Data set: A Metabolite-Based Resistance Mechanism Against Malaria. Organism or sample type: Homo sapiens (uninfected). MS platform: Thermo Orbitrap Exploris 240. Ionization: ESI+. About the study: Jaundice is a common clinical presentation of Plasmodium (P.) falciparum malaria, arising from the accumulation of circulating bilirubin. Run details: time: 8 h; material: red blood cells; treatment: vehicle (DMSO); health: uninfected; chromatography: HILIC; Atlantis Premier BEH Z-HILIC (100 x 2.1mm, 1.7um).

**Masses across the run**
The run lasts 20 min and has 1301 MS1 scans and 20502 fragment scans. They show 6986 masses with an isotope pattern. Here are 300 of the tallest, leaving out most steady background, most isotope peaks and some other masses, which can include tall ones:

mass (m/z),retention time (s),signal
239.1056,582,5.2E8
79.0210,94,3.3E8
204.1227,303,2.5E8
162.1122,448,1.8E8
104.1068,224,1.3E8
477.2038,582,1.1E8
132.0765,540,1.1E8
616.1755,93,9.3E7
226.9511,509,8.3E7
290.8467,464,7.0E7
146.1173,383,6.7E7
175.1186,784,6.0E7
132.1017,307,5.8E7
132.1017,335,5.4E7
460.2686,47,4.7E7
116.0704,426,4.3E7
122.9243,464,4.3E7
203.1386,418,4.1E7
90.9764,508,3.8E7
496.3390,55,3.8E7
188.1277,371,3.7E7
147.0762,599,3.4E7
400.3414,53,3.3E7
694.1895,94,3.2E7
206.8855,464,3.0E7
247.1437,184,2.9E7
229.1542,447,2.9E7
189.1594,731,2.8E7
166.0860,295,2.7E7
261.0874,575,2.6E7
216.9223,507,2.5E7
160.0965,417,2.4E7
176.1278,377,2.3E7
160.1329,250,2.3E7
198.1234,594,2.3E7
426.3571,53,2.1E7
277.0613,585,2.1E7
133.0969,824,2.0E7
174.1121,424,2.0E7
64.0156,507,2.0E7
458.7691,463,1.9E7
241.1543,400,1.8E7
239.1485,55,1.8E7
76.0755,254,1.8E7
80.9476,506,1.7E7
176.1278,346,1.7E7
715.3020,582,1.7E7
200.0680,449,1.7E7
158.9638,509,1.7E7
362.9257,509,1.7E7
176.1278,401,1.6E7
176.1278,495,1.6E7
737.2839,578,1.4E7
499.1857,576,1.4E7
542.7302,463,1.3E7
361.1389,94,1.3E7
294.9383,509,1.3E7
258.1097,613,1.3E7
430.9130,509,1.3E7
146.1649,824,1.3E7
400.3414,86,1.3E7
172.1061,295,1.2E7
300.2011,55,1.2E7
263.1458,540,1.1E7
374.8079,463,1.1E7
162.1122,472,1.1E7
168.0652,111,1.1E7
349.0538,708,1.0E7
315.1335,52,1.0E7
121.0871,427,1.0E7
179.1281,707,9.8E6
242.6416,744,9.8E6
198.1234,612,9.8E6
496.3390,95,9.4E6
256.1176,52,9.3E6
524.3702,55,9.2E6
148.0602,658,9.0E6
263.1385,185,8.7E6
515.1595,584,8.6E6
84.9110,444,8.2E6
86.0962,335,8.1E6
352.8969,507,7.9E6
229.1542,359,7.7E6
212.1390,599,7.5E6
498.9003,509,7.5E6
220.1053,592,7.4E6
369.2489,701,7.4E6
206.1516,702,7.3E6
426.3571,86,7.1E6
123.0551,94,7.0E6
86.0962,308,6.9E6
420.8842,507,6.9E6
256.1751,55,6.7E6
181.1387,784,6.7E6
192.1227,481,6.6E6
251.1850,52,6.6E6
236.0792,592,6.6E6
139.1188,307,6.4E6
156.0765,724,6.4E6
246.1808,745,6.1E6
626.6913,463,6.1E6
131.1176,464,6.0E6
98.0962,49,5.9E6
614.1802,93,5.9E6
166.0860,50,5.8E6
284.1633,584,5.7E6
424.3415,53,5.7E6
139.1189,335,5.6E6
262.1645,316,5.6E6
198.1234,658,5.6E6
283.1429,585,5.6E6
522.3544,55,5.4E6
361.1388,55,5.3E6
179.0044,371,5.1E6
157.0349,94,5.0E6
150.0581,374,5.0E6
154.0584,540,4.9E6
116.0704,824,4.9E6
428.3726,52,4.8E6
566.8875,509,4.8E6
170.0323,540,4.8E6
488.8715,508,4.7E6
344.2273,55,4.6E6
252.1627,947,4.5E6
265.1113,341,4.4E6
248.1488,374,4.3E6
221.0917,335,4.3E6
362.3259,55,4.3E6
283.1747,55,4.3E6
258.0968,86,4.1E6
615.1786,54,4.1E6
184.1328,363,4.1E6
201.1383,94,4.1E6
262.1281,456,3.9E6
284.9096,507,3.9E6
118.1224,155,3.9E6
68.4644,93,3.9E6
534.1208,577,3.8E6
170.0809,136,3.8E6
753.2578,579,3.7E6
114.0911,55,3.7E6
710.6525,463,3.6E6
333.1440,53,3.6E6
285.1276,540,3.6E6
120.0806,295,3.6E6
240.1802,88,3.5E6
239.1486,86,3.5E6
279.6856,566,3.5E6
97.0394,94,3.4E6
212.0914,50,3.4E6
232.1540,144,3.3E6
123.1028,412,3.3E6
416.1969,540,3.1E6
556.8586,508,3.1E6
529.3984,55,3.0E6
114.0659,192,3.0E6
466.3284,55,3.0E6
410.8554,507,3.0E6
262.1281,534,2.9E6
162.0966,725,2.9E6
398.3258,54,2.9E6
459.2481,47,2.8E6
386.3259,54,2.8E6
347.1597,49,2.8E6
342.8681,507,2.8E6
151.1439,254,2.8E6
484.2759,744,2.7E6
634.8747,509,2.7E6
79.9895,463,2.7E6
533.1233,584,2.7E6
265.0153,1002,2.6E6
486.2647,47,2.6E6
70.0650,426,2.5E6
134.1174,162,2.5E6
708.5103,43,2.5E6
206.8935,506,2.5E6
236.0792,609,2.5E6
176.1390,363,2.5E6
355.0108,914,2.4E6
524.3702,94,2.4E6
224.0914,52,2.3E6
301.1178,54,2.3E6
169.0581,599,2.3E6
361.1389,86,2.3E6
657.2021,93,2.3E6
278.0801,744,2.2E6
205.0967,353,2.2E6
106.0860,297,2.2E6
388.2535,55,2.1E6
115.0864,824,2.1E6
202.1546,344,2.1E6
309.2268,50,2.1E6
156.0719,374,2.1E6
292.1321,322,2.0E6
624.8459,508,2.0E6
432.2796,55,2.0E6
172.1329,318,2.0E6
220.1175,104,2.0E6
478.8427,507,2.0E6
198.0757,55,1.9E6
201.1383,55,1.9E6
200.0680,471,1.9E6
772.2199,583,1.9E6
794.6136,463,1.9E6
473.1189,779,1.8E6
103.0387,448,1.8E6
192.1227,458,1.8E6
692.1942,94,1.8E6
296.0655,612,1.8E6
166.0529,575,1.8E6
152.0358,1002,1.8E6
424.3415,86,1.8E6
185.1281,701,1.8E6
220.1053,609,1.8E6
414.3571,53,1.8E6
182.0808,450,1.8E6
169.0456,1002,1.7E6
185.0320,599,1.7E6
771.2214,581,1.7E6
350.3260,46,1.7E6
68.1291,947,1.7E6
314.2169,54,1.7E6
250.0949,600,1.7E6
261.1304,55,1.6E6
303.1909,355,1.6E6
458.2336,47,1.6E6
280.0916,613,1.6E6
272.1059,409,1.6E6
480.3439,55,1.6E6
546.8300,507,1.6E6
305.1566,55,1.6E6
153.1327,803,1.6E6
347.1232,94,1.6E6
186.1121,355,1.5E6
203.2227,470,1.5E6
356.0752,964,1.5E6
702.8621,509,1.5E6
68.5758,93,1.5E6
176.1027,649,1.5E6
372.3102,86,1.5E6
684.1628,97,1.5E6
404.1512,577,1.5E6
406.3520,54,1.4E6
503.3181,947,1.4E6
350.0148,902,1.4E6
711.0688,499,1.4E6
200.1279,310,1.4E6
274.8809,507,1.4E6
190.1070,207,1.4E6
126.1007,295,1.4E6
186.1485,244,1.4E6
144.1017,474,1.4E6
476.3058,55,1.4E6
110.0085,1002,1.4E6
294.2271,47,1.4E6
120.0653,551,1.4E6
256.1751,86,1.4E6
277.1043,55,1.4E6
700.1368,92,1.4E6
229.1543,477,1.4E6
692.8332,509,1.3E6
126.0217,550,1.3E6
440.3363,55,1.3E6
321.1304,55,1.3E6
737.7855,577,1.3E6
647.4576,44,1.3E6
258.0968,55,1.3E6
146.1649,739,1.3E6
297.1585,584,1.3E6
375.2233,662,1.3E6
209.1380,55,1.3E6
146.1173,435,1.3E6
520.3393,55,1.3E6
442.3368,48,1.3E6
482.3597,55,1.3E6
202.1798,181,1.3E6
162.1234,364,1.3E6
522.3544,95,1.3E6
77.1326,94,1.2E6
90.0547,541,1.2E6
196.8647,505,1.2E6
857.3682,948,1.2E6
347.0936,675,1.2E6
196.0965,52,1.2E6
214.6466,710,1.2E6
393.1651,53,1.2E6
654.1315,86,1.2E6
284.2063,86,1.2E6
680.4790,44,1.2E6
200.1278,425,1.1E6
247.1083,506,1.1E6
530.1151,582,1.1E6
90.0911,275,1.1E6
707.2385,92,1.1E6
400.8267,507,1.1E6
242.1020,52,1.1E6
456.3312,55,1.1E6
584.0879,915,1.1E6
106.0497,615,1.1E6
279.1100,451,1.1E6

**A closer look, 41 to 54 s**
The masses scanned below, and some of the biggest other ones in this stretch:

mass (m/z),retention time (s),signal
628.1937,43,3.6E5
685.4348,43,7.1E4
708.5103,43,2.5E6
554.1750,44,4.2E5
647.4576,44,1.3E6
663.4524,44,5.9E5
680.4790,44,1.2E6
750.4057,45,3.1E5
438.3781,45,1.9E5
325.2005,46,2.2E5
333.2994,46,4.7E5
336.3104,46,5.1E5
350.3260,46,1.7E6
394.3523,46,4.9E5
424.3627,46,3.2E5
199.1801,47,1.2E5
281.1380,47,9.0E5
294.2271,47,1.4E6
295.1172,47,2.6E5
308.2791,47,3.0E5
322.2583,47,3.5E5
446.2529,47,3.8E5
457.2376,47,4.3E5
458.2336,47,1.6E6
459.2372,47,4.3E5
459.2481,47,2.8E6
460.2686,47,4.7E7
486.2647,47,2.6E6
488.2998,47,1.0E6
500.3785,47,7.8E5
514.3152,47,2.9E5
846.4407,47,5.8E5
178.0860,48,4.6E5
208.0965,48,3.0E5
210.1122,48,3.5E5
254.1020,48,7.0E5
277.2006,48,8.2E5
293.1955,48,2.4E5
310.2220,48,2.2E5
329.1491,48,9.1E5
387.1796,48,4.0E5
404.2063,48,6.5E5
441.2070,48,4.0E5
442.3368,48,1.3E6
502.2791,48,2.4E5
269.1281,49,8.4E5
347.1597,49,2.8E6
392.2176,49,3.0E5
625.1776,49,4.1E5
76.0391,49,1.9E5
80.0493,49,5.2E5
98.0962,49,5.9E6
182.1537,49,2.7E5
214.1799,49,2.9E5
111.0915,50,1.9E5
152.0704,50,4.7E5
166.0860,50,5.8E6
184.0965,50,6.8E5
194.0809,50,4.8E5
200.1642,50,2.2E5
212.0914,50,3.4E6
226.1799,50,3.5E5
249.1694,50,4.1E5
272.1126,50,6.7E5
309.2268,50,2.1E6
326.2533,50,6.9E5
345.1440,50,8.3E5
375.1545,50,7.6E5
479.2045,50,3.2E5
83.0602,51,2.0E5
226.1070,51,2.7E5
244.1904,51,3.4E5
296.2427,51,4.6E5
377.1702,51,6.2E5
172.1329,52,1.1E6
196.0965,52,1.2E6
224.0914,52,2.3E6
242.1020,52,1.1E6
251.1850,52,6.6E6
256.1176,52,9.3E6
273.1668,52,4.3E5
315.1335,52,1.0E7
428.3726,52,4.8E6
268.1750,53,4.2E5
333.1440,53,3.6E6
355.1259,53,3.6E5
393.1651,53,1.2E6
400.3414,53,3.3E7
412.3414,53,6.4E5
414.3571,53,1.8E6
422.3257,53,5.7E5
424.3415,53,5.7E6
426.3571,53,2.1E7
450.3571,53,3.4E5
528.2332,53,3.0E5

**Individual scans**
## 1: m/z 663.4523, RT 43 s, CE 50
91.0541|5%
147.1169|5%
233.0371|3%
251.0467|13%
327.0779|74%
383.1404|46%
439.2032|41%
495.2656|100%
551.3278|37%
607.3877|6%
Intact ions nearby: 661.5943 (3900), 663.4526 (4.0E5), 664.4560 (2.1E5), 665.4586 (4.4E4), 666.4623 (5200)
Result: Assigned ions: 551.3278 C34H48O4P+, 495.2656 C30H40O4P+, 439.2032 C26H32O4P+, 383.1404 C22H24O4P+, 327.0779 C18H16O4P+, 251.0467 C12H12O4P+. Likely Tris(2,4-di-tert-butylphenyl)phosphate, CC(C)(C)c1ccc(OP(=O)(Oc2ccc(C(C)(C)C)cc2C(C)(C)C)Oc2ccc(C(C)(C)C)cc2C(C)(C)C)c(C(C)(C)C)c1 or a close isomer (C42H63O4P, [M+H]+). Estimated probability 0.79. Likely class: Organic phosphoric acids and derivatives.
Chance of each structure for C42H63O4P [M+H]+: Tris(2,4-di-tert-butylphenyl)phosphate, CC(C)(C)c1ccc(OP(=O)(Oc2ccc(C(C)(C)C)cc2C(C)(C)C)Oc2ccc(C(C)(C)C)cc2C(C)(C)C)c(C(C)(C)C)c1, p=0.46 | tris(3,5-ditert-butylphenyl) phosphate, CC(C)(C)c1cc(OP(=O)(Oc2cc(C(C)(C)C)cc(C(C)(C)C)c2)Oc2cc(C(C)(C)C)cc(C(C)(C)C)c2)cc(C(C)(C)C)c1, p=0.05 | tris[2-(2,4,4-trimethylpentan-2-yl)phenyl] phosphate, CC(C)(C)CC(C)(C)c1ccccc1OP(=O)(Oc1ccccc1C(C)(C)CC(C)(C)C)Oc1ccccc1C(C)(C)CC(C)(C)C, p=0.05 | not listed, p=0.44

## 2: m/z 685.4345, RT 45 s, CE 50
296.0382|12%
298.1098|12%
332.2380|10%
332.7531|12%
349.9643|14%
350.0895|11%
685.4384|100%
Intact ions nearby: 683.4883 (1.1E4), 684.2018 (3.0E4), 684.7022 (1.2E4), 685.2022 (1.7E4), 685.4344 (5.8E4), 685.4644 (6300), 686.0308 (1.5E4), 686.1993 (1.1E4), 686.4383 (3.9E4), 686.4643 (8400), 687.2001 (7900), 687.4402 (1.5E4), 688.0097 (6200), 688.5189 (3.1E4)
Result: Appears at about the same time as scan 1, and the two masses fit one molecule, C42H63O4P, as [M+H]+ there and [M+Na]+ here. That would make the ion C42H63NaO4P+.

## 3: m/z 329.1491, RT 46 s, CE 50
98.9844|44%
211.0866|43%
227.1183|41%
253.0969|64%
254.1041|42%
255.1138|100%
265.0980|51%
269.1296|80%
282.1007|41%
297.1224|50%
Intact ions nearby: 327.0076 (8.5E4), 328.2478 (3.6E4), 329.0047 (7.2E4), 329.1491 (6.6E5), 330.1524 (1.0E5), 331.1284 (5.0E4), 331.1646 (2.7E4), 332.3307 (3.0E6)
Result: Losses from the precursor: CH4O to 297.1224. Ion C18H21N2O4+, likely [M+H]+ of C18H20N2O4; structure open. Estimated probability 0.85.
Chance of each structure for C18H20N2O4 [M+H]+: C=CC1=C(C)C(=O)NC1=Cc1[nH]c(C=O)c(CCC(=O)OC)c1C, p=0.13 | CCC1=C2CCc3c([nH]c(C=O)c3CCC(=O)OC)C=C2NC1=O, p=0.06 | C=CC1=C(C)C(=Cc2[nH]c(C=O)c(CCC(=O)OC)c2C)NC1=O, p=0.05 | not listed, p=0.76

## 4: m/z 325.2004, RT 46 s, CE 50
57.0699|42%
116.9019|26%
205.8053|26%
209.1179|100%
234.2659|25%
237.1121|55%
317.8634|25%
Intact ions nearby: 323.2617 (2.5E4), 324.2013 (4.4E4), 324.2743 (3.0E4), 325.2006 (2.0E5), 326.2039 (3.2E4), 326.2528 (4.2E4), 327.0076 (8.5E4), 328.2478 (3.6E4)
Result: Ion C18H29O5+, likely [M+H]+ of C18H28O5; structure open. This scan alone may not settle the call. Estimated probability 0.78.

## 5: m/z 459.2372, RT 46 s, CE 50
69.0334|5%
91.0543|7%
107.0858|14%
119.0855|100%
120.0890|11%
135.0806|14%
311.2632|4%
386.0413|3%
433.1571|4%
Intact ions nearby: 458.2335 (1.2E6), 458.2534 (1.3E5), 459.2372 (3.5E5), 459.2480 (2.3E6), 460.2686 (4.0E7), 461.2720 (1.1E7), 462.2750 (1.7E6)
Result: Fragment formulas: 135.0806 C9H11O+, 119.0855 C9H11+, 107.0858 C8H11+. Tentative composition C26H35O7+. Estimated probability 0.89. The spectrum may be mixed.

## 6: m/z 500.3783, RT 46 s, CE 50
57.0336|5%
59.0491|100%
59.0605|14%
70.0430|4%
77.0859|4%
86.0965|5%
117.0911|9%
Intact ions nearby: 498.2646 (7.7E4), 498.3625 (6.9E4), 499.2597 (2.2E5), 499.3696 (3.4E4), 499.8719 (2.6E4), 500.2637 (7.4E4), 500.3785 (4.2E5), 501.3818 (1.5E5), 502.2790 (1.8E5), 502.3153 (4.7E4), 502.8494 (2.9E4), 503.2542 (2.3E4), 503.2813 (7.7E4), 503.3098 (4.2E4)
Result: Assigned ions: 117.0911 C6H13O2+, 59.0491 C3H7O+, 57.0336 C3H5O+. [M+NH4]+ of C24H50O9; best candidate, uncertain: PPG (8), CC(O)COC(C)COC(C)COC(C)COC(C)COC(C)COC(C)COC(C)CO. Estimated probability 0.69. Likely class: Organooxygen compounds.
Chance of each structure for C24H50O9 [M+NH4]+: PPG (8), CC(O)COC(C)COC(C)COC(C)COC(C)COC(C)COC(C)COC(C)CO, p=0.69 | CC(O)COC(C)COC(C)COC(C)COCC(C)OCC(C)OCC(C)OCC(C)O, p=0.06 | not listed, p=0.25

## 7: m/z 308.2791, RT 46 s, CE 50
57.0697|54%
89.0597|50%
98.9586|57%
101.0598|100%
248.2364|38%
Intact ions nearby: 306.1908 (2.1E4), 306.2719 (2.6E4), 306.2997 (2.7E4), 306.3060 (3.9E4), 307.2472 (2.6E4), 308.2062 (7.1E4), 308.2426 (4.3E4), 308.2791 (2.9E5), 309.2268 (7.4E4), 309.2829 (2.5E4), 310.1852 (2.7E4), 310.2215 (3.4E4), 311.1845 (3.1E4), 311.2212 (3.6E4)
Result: Ion formula C16H38NO4+; adduct and structure open. This ion alone may not settle the call. Estimated probability 0.97.

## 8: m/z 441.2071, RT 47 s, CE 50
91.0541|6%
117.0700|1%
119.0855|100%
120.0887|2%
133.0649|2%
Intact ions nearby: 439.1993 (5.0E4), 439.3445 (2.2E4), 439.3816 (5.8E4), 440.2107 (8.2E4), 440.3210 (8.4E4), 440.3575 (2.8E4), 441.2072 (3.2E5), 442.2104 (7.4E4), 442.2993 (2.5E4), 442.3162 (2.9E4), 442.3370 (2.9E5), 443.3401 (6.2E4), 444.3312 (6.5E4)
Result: No confident formula. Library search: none.

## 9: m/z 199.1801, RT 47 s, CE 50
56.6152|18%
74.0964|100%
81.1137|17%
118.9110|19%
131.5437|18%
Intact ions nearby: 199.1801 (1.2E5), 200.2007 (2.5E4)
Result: Ion C11H23N2O+, likely [M+H]+ of C11H22N2O; structure open. Estimated probability 0.82.
Chance of each structure for C11H22N2O [M+H]+: 1-butyl-3-cyclohexylurea, CCCCNC(=O)NC1CCCCC1, p=0.14 | not listed, p=0.86

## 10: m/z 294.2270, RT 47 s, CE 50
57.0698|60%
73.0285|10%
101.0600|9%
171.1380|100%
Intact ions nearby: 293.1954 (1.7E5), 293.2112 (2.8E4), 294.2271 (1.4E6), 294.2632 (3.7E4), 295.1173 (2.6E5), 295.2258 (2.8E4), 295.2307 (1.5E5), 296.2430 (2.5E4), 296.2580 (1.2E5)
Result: Peaks explained: 101.0600 C5H9O2+, 73.0285 C3H5O2+, 57.0698 C4H9+. Ion C14H32NO5+, likely [M+NH4]+ of C14H28O5; structure open. Some main peaks are unassigned, so the spectrum may be mixed.

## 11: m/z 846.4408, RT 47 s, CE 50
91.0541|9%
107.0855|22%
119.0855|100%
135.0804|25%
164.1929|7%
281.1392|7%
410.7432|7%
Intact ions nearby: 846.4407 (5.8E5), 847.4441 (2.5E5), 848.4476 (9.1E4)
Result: No confident formula. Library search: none.

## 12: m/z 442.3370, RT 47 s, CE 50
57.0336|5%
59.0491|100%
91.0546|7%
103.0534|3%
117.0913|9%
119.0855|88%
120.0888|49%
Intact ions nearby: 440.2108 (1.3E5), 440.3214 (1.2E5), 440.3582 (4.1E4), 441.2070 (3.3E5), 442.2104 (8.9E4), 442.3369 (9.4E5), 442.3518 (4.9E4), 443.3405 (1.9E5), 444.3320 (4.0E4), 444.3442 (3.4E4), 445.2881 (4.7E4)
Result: Fragments: 119.0855 C9H11+, 59.0491 C3H7O+. [M+NH4]+ of C21H44O8; best candidate, uncertain: PPG (7), CC(O)COC(C)COC(C)COC(C)COC(C)COC(C)COC(C)CO. Estimated probability 0.57.
Chance of each structure for C21H44O8 [M+NH4]+: PPG (7), CC(O)COC(C)COC(C)COC(C)COC(C)COC(C)COC(C)CO, p=0.57 | not listed, p=0.43

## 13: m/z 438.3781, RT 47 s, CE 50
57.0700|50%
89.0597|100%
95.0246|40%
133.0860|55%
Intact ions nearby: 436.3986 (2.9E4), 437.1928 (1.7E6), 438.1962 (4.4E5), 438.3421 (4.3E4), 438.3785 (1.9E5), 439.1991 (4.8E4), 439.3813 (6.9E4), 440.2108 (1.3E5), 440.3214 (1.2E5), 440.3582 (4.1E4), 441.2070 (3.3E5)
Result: Tentative composition C23H52NO6+. Estimated probability 0.56. The spectrum may be mixed.
Chance of each structure for C23H48O6 [M+NH4]+: 2-[2-[2-[2-(2-tridecoxyethoxy)ethoxy]ethoxy]ethoxy]ethanol, CCCCCCCCCCCCCOCCOCCOCCOCCOCCO, p=0.11 | not listed, p=0.89

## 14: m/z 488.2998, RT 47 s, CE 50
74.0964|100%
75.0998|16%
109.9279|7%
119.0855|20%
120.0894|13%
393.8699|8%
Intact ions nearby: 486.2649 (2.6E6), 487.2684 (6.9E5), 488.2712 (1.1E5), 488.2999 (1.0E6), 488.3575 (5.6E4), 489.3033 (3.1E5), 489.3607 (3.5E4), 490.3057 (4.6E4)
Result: Tentative composition C28H42NO6+. This scan alone may not settle the call. Estimated probability 0.79.

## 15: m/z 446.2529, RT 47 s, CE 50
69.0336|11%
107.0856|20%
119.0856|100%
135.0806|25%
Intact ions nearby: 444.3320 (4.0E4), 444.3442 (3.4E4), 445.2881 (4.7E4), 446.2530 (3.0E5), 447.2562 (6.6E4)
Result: Fragment formulas: 135.0806 C9H11O+, 119.0856 C9H11+, 107.0856 C8H11+, 69.0336 C4H5O+. Ion C25H36NO6+, likely [M+NH4]+ of C25H32O6; structure open. Estimated probability 0.89.
Chance of each structure for C25H32O6 [M+NH4]+: Cc1ccc(C2OC(C(O)CO)C3OC(c4ccc(C)c(C)c4)OC(C)C3O2)cc1C, p=0.13 | Cc1ccc(C2OC3COC(c4ccc(C(C)C)cc4)OC3C(C(O)CO)O2)cc1C, p=0.09 | Cc1ccc(C2OCC3OC(c4ccc(C(C)C)cc4)OC(C(O)CO)C3O2)cc1C, p=0.05 | not listed, p=0.73

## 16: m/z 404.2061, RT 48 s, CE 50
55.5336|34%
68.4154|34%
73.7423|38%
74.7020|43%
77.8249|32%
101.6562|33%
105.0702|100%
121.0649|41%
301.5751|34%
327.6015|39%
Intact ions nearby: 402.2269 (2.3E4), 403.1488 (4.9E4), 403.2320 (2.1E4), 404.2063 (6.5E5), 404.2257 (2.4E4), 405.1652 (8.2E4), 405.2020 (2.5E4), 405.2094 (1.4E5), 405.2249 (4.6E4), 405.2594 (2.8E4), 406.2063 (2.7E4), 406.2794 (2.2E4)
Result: Ion formula C22H30NO6+; adduct and structure open. Some main peaks are unassigned, so the spectrum may be mixed.

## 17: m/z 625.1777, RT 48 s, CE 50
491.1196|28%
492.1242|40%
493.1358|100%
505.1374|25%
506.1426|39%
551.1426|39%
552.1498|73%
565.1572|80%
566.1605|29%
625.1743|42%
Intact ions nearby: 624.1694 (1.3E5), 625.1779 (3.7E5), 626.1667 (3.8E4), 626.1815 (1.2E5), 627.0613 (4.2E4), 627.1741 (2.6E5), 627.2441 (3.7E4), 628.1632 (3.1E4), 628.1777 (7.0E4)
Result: Losses from the precursor: C2H4O2 to 565.1572, C5H8O4 to 493.1358. No confident formula. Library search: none.

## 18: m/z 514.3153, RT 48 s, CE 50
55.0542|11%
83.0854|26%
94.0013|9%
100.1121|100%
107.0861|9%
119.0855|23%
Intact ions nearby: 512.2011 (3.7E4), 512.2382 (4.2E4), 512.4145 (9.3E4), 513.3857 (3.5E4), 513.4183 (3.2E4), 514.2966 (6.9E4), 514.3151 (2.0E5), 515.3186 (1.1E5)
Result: Assigned product ions: 119.0855 C9H11+, 100.1121 C6H14N+, 83.0854 C6H11+. Tentative composition C30H44NO6+. Estimated probability 0.81.

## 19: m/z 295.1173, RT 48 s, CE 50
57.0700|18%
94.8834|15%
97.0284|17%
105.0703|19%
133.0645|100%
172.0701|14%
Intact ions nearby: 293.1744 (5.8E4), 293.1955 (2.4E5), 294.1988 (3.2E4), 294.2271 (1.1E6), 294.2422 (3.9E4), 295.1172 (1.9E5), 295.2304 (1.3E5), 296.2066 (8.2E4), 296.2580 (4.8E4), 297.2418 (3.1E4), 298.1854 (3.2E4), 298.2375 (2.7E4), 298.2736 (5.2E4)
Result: Peaks explained: 133.0645 C9H9O+, 105.0703 C8H9+, 97.0284 C5H5O2+, 57.0700 C4H9+. Ion formula C15H19O6+; adduct and structure open. Estimated probability 1.00.

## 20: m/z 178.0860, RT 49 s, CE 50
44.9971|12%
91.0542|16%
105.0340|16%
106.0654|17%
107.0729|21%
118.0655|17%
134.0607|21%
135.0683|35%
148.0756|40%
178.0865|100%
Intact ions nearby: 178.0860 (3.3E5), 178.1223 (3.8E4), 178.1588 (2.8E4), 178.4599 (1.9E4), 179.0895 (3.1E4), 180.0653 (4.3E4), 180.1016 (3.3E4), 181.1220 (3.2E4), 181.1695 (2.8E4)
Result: Fragment formulas: 148.0756 C9H10NO+, 134.0607 C8H8NO+, 106.0654 C7H8N+. Ion formula C10H12NO2+; adduct and structure open. Estimated probability 0.99.

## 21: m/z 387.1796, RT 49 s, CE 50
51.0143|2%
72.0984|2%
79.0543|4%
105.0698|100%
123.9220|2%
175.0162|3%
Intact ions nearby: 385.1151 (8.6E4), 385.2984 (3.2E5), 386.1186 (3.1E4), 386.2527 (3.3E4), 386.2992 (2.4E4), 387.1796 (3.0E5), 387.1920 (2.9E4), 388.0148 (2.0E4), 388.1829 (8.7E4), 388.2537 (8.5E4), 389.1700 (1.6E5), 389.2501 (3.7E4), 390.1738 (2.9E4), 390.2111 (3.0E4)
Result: Assigned ions: 105.0698 C8H9+, 79.0543 C6H7+. Ion formula C22H27O6+; adduct and structure open. Estimated probability 0.98.
Chance of each structure for C22H26O6 [M+H]+: Cc1ccc(C2OC3COC(c4ccc(C)cc4)OC3C(C(O)CO)O2)cc1, p=0.41 | Cc1ccc(Cc2cc3c(cc2C)COC32OC(CO)C(O)C(O)C2O)cc1, p=0.04 | not listed, p=0.55

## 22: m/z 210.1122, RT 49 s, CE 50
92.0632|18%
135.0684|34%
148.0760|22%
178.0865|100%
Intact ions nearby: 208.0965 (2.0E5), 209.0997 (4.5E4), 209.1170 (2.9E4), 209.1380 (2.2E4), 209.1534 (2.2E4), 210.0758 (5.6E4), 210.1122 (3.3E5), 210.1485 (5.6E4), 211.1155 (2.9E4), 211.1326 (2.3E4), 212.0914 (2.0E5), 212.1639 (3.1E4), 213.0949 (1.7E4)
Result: Fragment formulas: 178.0865 C10H12NO2+, 148.0760 C9H10NO+. Ion formula C11H16NO3+; adduct and structure open. Estimated probability 0.98.

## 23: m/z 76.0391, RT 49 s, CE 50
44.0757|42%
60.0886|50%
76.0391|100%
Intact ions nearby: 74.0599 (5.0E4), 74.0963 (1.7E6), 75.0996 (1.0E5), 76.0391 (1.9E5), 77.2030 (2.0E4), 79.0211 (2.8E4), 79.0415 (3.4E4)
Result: Tentative composition C2H6NO2+. This scan alone may not settle the call.

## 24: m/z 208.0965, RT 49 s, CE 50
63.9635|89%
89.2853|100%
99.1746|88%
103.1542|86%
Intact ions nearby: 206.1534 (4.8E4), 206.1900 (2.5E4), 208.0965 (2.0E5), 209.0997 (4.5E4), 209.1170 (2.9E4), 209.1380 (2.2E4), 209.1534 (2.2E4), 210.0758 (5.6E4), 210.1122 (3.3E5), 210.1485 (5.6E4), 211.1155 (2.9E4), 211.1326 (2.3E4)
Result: Ion formula C11H14NO3+; adduct and structure open. This ion alone may not settle the call. Some main peaks are unassigned, so the spectrum may be mixed.

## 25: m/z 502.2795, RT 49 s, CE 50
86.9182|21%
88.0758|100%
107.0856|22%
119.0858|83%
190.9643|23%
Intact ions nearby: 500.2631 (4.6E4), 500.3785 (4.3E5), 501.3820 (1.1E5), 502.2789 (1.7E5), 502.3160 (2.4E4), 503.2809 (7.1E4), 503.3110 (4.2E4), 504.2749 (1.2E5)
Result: Ranked ion formulas (unconfirmed): C28H40NO7+ 0.43. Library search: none.

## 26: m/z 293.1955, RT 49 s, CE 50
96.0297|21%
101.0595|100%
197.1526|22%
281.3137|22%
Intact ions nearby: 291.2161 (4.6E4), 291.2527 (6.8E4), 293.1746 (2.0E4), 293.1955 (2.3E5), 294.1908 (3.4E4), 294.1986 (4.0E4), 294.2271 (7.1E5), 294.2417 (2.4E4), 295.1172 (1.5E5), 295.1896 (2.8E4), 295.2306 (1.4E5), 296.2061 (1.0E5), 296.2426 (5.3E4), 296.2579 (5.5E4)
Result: Fragment formulas: 197.1526 C12H21O2+, 101.0595 C5H9O2+. Ion formula C14H29O6+; adduct and structure open. Estimated probability 0.98.

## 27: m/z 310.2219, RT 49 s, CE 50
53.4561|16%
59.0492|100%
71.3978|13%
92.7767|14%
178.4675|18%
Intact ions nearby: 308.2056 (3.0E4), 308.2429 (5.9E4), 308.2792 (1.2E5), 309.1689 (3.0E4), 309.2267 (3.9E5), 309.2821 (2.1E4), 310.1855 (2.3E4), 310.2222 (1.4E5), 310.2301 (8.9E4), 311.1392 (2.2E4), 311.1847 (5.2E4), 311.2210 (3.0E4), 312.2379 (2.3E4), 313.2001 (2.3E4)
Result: Ion formula C14H32NO6+; adduct and structure open. This scan alone may not settle the call. Estimated probability 0.95.

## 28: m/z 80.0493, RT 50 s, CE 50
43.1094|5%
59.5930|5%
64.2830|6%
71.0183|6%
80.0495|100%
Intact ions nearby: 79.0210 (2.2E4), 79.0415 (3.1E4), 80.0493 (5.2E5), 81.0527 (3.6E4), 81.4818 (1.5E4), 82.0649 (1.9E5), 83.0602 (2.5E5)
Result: Ion formula C5H6N+; adduct and structure open. Possibly formed in the source.

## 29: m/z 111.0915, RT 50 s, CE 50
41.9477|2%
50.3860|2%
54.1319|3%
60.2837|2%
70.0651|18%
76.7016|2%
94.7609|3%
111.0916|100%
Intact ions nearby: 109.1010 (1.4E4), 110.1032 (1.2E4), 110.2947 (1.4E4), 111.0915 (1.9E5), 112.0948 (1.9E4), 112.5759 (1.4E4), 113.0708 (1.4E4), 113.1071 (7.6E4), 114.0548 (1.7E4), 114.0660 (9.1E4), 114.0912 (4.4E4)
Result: Ion formula C6H11N2+; adduct and structure open. This scan alone may not settle the call. Estimated probability 0.97.

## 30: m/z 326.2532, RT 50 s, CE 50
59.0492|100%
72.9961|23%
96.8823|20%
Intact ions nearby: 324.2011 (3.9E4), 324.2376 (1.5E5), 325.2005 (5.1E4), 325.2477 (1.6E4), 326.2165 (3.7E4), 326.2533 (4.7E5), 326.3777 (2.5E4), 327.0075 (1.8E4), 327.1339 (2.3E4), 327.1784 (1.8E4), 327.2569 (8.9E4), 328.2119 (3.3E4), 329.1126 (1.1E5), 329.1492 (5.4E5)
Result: Likely PPG (5), CC(O)COC(C)COC(C)COC(C)COC(C)CO (C15H32O6, [M+NH4]+). Estimated probability 0.73. Likely class: Organooxygen compounds. This ion alone may not settle the call.

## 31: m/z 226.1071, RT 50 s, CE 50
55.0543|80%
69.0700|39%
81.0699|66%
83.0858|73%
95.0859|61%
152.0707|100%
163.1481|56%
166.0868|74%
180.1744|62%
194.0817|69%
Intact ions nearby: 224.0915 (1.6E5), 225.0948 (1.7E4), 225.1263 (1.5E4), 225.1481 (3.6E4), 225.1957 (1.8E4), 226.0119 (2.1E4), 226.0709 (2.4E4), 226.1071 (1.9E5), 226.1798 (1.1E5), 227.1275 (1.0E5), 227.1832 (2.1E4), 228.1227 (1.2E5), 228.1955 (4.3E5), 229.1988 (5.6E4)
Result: Losses from the precursor: CH4O to 194.0817, C2H4O2 to 166.0868. Fragment formulas: 194.0817 C10H12NO3+, 166.0868 C9H12NO2+, 152.0707 C8H10NO2+, 83.0858 C6H11+, 81.0699 C6H9+, 55.0543 C4H7+. Tentative composition C11H16NO4+. Estimated probability 0.77.

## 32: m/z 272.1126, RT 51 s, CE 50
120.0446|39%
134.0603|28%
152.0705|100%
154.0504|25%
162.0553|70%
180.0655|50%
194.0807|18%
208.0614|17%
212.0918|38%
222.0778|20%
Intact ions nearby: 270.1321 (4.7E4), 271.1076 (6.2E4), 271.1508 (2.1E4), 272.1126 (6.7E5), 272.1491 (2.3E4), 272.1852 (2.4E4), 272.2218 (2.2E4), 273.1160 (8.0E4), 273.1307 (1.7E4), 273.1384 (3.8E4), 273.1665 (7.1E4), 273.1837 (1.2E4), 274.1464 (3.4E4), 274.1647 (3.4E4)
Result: Losses from the precursor: C2H4O2 to 212.0918. Assigned ions: 180.0655 C9H10NO3+, 162.0553 C9H8NO2+, 152.0705 C8H10NO2+, 120.0446 C7H6NO+. Ion C12H18NO6+, likely [M+H]+ of C12H17NO6; structure open. Estimated probability 0.84.

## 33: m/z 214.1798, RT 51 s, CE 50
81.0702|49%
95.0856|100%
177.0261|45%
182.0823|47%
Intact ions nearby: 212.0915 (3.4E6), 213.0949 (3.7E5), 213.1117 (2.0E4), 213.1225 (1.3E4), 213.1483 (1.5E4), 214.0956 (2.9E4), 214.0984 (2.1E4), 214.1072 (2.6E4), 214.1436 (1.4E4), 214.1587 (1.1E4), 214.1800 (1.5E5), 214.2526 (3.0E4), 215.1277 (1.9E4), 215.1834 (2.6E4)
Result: Fragment formulas: 95.0856 C7H11+, 81.0702 C6H9+. Ion formula C12H24NO2+; adduct and structure open. Estimated probability 1.00.

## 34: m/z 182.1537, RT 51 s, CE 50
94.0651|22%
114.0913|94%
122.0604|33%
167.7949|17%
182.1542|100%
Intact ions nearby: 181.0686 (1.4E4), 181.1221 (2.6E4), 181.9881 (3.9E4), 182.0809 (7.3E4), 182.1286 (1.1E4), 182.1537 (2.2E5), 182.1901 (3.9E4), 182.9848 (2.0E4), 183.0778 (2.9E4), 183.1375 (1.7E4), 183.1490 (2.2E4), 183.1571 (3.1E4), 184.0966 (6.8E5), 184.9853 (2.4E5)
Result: Losses from the precursor: C5H8 to 114.0913. Assigned ions: 114.0913 C6H12NO+, 94.0651 C6H8N+. Ion C11H20NO+, likely [M+H]+ of C11H19NO; structure open. Estimated probability 0.84.

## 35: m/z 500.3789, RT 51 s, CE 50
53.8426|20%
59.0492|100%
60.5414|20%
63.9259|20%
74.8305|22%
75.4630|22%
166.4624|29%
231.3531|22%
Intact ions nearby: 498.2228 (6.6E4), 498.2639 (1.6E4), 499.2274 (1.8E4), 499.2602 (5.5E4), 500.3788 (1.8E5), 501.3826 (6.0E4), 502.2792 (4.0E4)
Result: Tentative composition C24H54NO9+. This scan alone may not settle the call. Some main peaks are unassigned, so the spectrum may be mixed.

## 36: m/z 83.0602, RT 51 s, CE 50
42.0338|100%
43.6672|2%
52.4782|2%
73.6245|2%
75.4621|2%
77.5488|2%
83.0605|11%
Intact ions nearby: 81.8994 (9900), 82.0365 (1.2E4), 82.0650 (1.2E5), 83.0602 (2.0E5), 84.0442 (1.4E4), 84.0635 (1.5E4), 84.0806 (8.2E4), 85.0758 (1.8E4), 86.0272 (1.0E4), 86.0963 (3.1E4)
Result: Ion formula C4H7N2+; adduct and structure open. This scan alone may not settle the call. Estimated probability 0.98.

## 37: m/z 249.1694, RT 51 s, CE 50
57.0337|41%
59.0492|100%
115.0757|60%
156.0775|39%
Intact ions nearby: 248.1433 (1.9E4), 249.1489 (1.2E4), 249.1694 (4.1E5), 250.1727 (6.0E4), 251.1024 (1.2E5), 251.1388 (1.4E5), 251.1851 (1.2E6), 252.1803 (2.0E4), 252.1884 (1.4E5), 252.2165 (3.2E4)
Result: Ion C12H25O5+, likely [M+H]+ of C12H24O5; structure open. Estimated probability 0.79.
Chance of each structure for C12H24O5 [M+H]+: CCC(CO)(COCCCO)COCC1CO1, p=0.15 | 2-[2-(2-hydroxypropoxy)propoxy]propyl propanoate, CCC(=O)OCC(C)OCC(C)OCC(C)O, p=0.05 | CCC(=O)OC(C)COC(C)COC(C)CO, p=0.03 | not listed, p=0.77

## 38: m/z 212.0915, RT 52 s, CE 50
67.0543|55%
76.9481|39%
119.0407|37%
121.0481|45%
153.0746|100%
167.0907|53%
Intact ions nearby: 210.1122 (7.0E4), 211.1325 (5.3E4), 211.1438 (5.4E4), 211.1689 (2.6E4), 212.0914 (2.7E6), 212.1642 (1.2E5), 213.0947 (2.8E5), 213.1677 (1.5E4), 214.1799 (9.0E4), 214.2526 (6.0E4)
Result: Ion formula C10H14NO4+; adduct and structure open. This scan alone may not settle the call. Some main peaks are unassigned, so the spectrum may be mixed.

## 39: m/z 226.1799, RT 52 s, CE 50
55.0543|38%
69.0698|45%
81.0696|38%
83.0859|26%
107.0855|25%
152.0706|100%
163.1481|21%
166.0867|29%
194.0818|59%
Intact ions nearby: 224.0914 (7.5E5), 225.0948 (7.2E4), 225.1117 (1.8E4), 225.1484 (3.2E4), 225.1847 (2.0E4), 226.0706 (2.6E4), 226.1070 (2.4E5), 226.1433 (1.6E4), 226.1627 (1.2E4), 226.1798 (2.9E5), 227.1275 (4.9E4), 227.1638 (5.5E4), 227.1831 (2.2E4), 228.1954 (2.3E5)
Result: Fragment formulas: 81.0696 C6H9+, 69.0698 C5H9+, 55.0543 C4H7+. Tentative composition C13H24NO2+. Estimated probability 0.75. The spectrum may be mixed.

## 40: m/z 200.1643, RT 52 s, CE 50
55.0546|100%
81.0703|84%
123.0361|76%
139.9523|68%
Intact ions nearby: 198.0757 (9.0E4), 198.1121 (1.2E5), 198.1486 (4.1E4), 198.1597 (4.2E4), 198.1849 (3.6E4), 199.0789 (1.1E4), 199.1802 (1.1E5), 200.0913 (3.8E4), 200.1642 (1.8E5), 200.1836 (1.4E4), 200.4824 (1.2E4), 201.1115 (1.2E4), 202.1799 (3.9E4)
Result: Assigned product ions: 81.0703 C6H9+, 55.0546 C4H7+. Ion formula C11H22NO2+; adduct and structure open. Estimated probability 0.96.

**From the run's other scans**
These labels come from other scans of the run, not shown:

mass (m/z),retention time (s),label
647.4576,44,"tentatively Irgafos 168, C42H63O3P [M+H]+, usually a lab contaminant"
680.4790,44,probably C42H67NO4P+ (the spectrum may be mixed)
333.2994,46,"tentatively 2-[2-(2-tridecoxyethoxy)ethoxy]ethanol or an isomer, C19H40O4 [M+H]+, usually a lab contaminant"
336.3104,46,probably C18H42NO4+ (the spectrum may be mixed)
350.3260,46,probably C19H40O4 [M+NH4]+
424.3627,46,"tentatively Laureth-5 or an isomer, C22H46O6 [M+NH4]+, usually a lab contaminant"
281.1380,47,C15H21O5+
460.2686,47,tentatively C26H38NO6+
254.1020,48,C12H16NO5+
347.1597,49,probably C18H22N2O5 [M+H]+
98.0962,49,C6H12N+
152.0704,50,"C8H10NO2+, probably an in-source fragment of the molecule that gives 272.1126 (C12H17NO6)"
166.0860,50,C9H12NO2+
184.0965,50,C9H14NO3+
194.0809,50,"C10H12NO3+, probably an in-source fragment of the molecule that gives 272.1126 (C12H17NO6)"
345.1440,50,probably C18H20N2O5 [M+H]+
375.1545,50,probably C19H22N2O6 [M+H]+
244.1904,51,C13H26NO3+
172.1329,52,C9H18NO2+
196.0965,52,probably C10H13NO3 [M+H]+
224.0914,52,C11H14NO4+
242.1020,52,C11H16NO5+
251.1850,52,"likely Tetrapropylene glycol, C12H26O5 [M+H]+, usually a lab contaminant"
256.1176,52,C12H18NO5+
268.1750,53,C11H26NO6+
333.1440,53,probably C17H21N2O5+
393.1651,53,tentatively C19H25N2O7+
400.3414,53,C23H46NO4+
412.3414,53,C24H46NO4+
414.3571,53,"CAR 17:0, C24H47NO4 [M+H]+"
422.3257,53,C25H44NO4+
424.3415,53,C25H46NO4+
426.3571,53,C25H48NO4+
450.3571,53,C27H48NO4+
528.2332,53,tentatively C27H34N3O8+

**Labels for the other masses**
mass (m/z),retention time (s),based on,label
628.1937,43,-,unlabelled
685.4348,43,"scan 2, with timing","probably [M+Na]+ of the molecule that gives 663.4524 (likely Tris(2,4-di-tert-butylphenyl)phosphate or an isomer), usually a lab contaminant"
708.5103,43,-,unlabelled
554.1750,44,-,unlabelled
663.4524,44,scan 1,"likely Tris(2,4-di-tert-butylphenyl)phosphate or an isomer, C42H63O4P [M+H]+, usually a lab contaminant"
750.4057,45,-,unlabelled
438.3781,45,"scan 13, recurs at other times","tentatively C23H52NO6+ (the spectrum may be mixed) (perhaps background, or a peak's tail)"
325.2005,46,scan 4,probably C18H28O5 [M+H]+
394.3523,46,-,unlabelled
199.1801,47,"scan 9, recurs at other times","probably C11H22N2O [M+H]+ (perhaps background, or a peak's tail)"
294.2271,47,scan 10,probably C14H28O5 [M+NH4]+ (the spectrum may be mixed)
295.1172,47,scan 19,C15H19O6+
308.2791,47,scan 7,probably C16H38NO4+
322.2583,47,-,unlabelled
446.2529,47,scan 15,probably C25H32O6 [M+NH4]+
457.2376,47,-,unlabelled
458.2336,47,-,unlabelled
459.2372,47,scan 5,tentatively C26H35O7+ (the spectrum may be mixed)
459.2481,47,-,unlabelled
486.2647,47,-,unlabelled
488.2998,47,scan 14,tentatively C28H42NO6+
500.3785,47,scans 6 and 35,"tentatively PPG (8), C24H50O9 [M+NH4]+, usually a lab contaminant"
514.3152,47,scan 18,tentatively C30H44NO6+
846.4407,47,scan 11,unlabelled
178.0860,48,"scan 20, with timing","C10H12NO2+, probably an in-source fragment of the molecule that gives 210.1122 (C11H16NO3+)"
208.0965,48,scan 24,probably C11H14NO3+ (the spectrum may be mixed)
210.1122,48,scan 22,C11H16NO3+
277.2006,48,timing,probably [M+H]+ of the molecule that gives 294.2271 (C14H28O5)
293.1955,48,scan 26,C14H29O6+
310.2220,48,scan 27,probably C14H32NO6+
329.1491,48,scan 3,probably C18H20N2O4 [M+H]+
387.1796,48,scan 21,C22H27O6+
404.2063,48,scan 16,probably C22H30NO6+ (the spectrum may be mixed)
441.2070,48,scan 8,unlabelled
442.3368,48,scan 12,"tentatively PPG (7), C21H44O8 [M+NH4]+, usually a lab contaminant"
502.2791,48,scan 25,unlabelled
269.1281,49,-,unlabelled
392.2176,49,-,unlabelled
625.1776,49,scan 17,unlabelled
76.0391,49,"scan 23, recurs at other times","tentatively C2H6NO2+ (perhaps background, or a peak's tail)"
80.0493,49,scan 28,probably C5H6N+
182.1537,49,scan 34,probably C11H19NO [M+H]+
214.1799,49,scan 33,C12H24NO2+
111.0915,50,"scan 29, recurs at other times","probably C6H11N2+ (perhaps background, or a peak's tail)"
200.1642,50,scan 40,C11H22NO2+
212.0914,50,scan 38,probably C10H14NO4+ (the spectrum may be mixed)
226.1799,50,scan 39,tentatively C13H24NO2+ (the spectrum may be mixed)
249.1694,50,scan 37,probably C12H24O5 [M+H]+
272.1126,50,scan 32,probably C12H17NO6 [M+H]+
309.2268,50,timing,"probably [M+H]+ of the molecule that gives 326.2533 (likely PPG (5)), usually a lab contaminant"
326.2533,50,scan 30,"likely PPG (5), C15H32O6 [M+NH4]+, usually a lab contaminant"
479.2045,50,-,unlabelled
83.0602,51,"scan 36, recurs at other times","probably C4H7N2+ (perhaps background, or a peak's tail)"
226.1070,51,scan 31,tentatively C11H16NO4+
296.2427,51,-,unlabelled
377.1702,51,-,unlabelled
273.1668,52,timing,"probably [M+Na]+ of the molecule that gives 251.1850 (likely Tetrapropylene glycol), usually a lab contaminant"
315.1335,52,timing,probably [M+H-H2O]+ of the molecule that gives 333.1440 (C17H20N2O5)
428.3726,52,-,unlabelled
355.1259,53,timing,probably [M+Na]+ of the molecule that gives 333.1440 (C17H20N2O5)

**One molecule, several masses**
- At 44 s, 2 masses probably come from one molecule, likely Tris(2,4-di-tert-butylphenyl)phosphate or an isomer (C42H63O4P), usually a lab contaminant: 663.4524 [M+H]+ and 685.4348 [M+Na]+.
- At 47 s, 2 masses probably come from one molecule, C14H28O5: 294.2271 [M+NH4]+ and 277.2006 [M+H]+.
- At 50 s, 2 masses probably come from one molecule, likely PPG (5) (C15H32O6), usually a lab contaminant: 326.2533 [M+NH4]+ and 309.2268 [M+H]+.
- At 50 s, 3 masses probably come from one molecule, C12H17NO6: 272.1126 [M+H]+, 152.0704 fragment and 194.0809 fragment.
- At 52 s, 2 masses probably come from one molecule, likely Tetrapropylene glycol (C12H26O5), usually a lab contaminant: 251.1850 [M+H]+ and 273.1668 [M+Na]+.
- At 53 s, 3 masses probably come from one molecule, C17H20N2O5: 333.1440 [M+H]+, 355.1259 [M+Na]+ and 315.1335 [M+H-H2O]+.